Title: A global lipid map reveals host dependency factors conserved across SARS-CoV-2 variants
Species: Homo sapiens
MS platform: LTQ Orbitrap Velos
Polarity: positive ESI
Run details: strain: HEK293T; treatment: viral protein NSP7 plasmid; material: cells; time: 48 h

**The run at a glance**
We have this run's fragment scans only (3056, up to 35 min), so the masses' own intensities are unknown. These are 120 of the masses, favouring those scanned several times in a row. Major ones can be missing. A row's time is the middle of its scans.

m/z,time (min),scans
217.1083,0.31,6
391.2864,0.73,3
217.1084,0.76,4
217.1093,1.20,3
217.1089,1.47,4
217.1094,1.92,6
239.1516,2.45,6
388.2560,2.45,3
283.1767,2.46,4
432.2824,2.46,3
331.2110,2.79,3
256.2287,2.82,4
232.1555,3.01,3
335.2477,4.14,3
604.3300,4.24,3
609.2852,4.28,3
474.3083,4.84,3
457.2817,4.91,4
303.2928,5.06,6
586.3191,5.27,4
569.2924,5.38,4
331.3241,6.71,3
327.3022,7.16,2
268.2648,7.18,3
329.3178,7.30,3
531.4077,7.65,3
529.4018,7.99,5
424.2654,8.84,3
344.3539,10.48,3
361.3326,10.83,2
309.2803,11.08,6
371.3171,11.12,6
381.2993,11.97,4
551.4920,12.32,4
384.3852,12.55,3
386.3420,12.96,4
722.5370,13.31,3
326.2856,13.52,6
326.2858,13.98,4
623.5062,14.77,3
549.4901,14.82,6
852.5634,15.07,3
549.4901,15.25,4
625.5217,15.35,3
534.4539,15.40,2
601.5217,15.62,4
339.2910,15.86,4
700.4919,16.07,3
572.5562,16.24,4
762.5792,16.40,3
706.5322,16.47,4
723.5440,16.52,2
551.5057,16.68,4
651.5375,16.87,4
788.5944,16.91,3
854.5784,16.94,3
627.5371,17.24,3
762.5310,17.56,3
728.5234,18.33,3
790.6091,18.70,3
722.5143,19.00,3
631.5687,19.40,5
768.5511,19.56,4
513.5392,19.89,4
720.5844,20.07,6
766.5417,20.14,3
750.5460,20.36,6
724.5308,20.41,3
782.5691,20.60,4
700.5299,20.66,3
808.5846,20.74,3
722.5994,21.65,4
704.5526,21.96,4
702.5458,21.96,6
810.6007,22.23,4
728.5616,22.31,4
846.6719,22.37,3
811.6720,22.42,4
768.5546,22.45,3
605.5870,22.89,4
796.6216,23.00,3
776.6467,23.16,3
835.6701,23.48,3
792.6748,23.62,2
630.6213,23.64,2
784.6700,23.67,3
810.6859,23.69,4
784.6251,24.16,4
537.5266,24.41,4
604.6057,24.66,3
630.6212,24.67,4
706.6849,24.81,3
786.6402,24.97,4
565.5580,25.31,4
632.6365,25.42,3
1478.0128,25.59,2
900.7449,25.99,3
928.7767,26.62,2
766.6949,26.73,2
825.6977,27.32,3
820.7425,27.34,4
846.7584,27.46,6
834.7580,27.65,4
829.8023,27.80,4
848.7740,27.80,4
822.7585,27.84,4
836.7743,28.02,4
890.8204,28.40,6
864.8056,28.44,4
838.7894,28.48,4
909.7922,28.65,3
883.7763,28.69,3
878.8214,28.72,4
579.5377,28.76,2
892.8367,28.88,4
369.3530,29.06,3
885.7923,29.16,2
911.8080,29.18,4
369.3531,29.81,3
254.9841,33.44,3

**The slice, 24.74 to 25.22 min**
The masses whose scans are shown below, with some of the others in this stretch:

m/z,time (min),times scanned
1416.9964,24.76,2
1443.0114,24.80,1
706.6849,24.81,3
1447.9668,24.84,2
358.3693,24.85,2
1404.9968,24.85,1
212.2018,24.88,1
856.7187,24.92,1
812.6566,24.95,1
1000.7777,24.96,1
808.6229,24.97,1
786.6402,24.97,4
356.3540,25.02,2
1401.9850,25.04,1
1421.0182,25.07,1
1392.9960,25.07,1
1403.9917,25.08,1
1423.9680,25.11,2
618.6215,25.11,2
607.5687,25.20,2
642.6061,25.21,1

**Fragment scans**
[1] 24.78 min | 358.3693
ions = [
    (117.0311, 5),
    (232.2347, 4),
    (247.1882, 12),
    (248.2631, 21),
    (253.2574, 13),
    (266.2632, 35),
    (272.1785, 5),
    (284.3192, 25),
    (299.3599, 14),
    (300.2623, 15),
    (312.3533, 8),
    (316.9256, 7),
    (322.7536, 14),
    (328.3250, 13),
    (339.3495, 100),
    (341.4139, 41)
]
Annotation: Composition C22H48NO2+; not identified further. Much of the strong signal is not assigned to this ion.

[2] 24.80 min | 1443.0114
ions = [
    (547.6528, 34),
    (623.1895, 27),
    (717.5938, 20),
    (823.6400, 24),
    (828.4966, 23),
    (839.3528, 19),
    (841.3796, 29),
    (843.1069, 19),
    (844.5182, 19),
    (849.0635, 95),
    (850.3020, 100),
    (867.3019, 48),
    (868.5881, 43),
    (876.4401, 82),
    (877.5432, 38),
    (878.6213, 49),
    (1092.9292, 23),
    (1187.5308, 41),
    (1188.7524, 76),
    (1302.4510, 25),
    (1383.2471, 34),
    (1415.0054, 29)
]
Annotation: Best ion formula, uncertain: C79H146NO17P2+. Much of the strong signal is not assigned to this ion.

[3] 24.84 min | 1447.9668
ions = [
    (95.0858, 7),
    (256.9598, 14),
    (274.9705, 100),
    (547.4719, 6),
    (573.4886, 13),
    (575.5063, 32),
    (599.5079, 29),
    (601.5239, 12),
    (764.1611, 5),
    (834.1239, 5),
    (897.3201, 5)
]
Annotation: Tentatively the lipid CL 70:6 (C79H142O17P2, [M+Na]+). This ion alone may not settle the call. (p = 0.58).
Peak assignments: m/z 95.0858 C7H11+; m/z 256.9598 C3H8NaO8P2+; m/z 274.9705 C3H10NaO9P2+

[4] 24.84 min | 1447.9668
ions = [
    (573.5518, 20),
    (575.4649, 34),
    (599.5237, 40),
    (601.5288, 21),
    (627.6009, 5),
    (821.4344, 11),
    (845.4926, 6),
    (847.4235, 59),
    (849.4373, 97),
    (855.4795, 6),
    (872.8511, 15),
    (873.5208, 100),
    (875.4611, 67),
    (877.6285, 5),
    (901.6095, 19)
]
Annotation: Best ion formula, uncertain: C79H142NaO17P2+. This ion alone may not settle the call. Much of the strong signal is not assigned to this ion.

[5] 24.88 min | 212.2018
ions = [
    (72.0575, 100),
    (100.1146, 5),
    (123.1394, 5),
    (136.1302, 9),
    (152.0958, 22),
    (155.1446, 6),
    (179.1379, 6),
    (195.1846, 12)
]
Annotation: Best ion formula, uncertain: C13H26NO+. (p = 0.73).
Peak assignments: m/z 155.1446 C10H19O+ loss of C3H7N

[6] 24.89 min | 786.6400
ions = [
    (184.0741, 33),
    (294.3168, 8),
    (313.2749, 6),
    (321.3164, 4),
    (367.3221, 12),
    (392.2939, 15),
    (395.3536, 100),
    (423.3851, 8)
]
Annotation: Tentatively the lipid PE O-40:2 (C45H88NO7P, [M+H]+). (p = 0.55).
Peak assignments: m/z 184.0741 C5H15NO4P+; m/z 294.3168 C20H40N+; m/z 313.2749 C19H37O3+; m/z 321.3164 C22H41O+; m/z 367.3221 C23H43O3+; m/z 392.2939 C20H43NO4P+; m/z 395.3536 C25H47O3+; m/z 423.3851 C27H51O3+

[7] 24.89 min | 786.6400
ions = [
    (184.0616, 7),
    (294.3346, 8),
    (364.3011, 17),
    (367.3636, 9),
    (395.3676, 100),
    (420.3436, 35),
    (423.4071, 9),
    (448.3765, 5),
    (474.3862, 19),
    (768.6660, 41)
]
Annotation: Composition C45H89NO7P+; not identified further. This scan alone may not settle the call.

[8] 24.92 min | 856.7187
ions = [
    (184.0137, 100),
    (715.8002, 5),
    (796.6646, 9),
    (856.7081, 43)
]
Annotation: Best ion formula, uncertain: C50H99NO7P+. This scan alone may not settle the call. (p = 0.72).
Peak assignments: m/z 796.6646 C47H91NO6P+ loss of C3H8O

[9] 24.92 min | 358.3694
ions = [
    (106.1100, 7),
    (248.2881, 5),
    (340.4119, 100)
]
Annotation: Best ion formula, uncertain: C22H48NO2+.

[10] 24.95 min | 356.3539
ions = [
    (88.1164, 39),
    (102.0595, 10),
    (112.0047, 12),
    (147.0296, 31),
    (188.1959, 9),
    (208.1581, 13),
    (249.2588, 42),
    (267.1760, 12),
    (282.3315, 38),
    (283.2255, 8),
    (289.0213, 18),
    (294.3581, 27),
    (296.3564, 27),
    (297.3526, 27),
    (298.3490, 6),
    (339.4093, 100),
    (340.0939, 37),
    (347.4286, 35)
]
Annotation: Composition C22H46NO2+; not identified further. Much of the strong signal is not assigned to this ion.

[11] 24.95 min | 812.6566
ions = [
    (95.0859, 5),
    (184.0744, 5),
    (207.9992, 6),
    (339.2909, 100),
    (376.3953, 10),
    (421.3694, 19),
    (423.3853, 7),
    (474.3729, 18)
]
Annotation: Likely formula C47H90NO7P ([M+H]+, ion C47H91NO7P+). (p = 0.99). Likely class: Glycerophospholipids.
Peak assignments: m/z 95.0859 C7H11+; m/z 184.0744 C5H15NO4P+; m/z 339.2909 C21H39O3+; m/z 376.3953 C26H50N+; m/z 421.3694 C27H49O3+; m/z 423.3853 C27H51O3+; m/z 474.3729 C26H53NO4P+

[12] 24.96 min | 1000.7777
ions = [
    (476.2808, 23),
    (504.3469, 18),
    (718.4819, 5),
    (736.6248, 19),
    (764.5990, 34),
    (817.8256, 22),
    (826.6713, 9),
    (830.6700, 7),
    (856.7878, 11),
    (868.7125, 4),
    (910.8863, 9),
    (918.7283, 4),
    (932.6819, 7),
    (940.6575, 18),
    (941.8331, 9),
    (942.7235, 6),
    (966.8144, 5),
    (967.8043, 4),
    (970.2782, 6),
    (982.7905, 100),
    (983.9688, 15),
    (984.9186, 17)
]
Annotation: Best ion formula, uncertain: C60H107NO8P+. This scan alone may not settle the call.

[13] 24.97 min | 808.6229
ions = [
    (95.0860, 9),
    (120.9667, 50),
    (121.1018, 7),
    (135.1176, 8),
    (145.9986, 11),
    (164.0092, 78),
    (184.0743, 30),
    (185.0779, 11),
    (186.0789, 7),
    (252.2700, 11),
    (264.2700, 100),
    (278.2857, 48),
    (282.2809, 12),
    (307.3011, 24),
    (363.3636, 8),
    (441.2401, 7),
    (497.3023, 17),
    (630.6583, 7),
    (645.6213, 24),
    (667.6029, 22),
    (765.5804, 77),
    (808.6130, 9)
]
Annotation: Elutes with scan 6, and together they fit one molecule, C45H88NO7P, as [M+H]+ there and [M+Na]+ here. That would make the ion C45H88NNaO7P+.
Peak assignments: m/z 95.0860 C7H11+; m/z 121.1018 C9H13+; m/z 135.1176 C10H15+; m/z 145.9986 C2H6NNaO3P+; m/z 164.0092 C2H8NNaO4P+; m/z 252.2700 C17H34N+; m/z 264.2700 C18H34N+; m/z 278.2857 C19H36N+; m/z 282.2809 C18H36NO+; m/z 307.3011 C21H39O+; m/z 363.3636 C25H47O+; m/z 441.2401 C21H39NaO6P+; m/z 497.3023 C25H47NaO6P+; m/z 630.6583 C43H84NO+; m/z 645.6213 C43H81O3+; m/z 667.6029 C43H80NaO3+; m/z 765.5804 C43H83NaO7P+ loss of C2H5N

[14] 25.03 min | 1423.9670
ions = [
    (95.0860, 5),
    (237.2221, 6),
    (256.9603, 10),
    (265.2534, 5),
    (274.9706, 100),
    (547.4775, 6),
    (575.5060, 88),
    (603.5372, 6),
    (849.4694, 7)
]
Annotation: Tentatively the lipid CL 68:4 (C77H142O17P2, [M+Na]+). (p = 0.53).
Peak assignments: m/z 95.0860 C7H11+; m/z 237.2221 C16H29O+; m/z 256.9603 C3H8NaO8P2+; m/z 265.2534 C18H33O+; m/z 274.9706 C3H10NaO9P2+

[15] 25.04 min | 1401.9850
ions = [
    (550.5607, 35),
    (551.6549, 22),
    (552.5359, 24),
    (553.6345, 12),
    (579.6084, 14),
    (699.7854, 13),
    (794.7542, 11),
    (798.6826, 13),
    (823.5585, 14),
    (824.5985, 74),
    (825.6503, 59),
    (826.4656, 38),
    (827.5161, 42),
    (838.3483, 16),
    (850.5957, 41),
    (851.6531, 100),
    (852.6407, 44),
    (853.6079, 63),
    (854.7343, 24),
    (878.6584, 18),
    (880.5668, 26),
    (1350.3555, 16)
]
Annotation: Elutes with scan 14, and the two masses fit one molecule, C77H142O17P2, as [M+Na]+ there and [M+H]+ here. That would make the ion C77H143O17P2+.

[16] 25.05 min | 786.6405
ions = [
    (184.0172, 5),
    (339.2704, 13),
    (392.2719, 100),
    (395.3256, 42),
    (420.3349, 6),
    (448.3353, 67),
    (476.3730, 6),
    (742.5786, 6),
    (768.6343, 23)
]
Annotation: Best ion formula, uncertain: C45H89NO7P+. This scan alone may not settle the call.

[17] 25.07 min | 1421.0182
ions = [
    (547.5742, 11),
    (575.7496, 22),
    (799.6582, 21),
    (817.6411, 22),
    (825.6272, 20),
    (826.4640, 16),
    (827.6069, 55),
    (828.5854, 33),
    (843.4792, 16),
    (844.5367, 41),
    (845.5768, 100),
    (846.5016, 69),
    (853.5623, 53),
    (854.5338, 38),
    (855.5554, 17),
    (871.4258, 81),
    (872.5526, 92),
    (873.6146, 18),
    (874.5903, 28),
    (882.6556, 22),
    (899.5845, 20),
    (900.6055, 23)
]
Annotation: Best ion formula, uncertain: C77H146NO17P2+. The selected precursor is its M+2 isotope peak.

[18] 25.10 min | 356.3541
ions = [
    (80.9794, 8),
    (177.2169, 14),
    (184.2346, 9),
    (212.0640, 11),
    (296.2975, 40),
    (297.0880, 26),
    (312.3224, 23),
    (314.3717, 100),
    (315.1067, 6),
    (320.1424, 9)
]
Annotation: Composition C22H46NO2+; not identified further. Much of the strong signal is not assigned to this ion.

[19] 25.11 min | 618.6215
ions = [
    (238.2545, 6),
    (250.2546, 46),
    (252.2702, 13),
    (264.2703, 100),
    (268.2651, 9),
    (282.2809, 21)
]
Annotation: Level 3: Cer 41:1;O2 | C41H81NO3 | [M+H-H2O]+. Sum composition; the individual chains are not resolved.
Peak assignments: m/z 238.2545 C16H32N+; m/z 250.2546 C17H32N+; m/z 252.2702 C17H34N+; m/z 264.2703 C18H34N+; m/z 268.2651 C17H34NO+; m/z 282.2809 C18H36NO+

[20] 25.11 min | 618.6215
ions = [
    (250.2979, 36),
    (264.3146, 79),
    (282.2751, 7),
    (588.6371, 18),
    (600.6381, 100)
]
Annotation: Composition C41H80NO2+; not identified further. This scan alone may not settle the call. Much of the strong signal is not assigned to this ion.

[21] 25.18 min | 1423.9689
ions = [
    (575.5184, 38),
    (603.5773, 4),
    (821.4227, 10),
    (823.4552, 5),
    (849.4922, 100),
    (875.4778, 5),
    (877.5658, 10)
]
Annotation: Best ion formula, uncertain: C77H142NaO17P2+. This ion alone may not settle the call. Much of the strong signal is not assigned to this ion.

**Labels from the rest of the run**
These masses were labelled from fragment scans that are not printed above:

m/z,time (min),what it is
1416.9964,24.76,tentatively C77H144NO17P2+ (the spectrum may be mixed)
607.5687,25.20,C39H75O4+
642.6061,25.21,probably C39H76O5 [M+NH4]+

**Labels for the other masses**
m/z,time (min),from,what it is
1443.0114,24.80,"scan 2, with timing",probably [M+NH4]+ of the molecule that gives 1447.9668 (tentatively CL 70:6)
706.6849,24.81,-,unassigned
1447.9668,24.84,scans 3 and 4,"tentatively CL 70:6, C79H142O17P2 [M+Na]+"
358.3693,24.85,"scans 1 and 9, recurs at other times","probably C22H48NO2+ (the spectrum may be mixed) (perhaps background, or a peak's tail)"
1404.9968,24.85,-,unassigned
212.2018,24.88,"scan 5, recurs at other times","tentatively C13H26NO+ (perhaps background, or a peak's tail)"
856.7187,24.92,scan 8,tentatively C50H99NO7P+
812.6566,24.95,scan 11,probably C47H90NO7P [M+H]+
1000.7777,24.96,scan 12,tentatively C60H107NO8P+
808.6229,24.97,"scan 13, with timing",probably [M+Na]+ of the molecule that gives 786.6402 (tentatively PE O-40:2)
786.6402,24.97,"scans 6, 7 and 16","tentatively PE O-40:2, C45H88NO7P [M+H]+"
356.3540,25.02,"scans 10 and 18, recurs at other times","probably C22H46NO2+ (the spectrum may be mixed) (perhaps background, or a peak's tail)"
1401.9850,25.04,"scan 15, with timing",probably [M+H]+ of the molecule that gives 1423.9680 (tentatively CL 68:4)
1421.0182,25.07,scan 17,perhaps an isotope peak of C77H146NO17P2+
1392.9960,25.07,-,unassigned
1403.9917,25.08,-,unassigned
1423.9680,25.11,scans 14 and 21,"tentatively CL 68:4, C77H142O17P2 [M+Na]+"
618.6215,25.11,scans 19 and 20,"Cer 41:1;O2, C41H81NO3 [M+H-H2O]+"

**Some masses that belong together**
- At 24.84 min, 2 masses probably come from one molecule, tentatively CL 70:6 (C79H142O17P2): 1447.9668 [M+Na]+ and 1443.0114 [M+NH4]+.
- At 24.97 min, 2 masses probably come from one molecule, tentatively PE O-40:2 (C45H88NO7P): 786.6402 [M+H]+ and 808.6229 [M+Na]+.
- At 25.11 min, 2 masses probably come from one molecule, tentatively CL 68:4 (C77H142O17P2): 1423.9680 [M+Na]+ and 1401.9850 [M+H]+.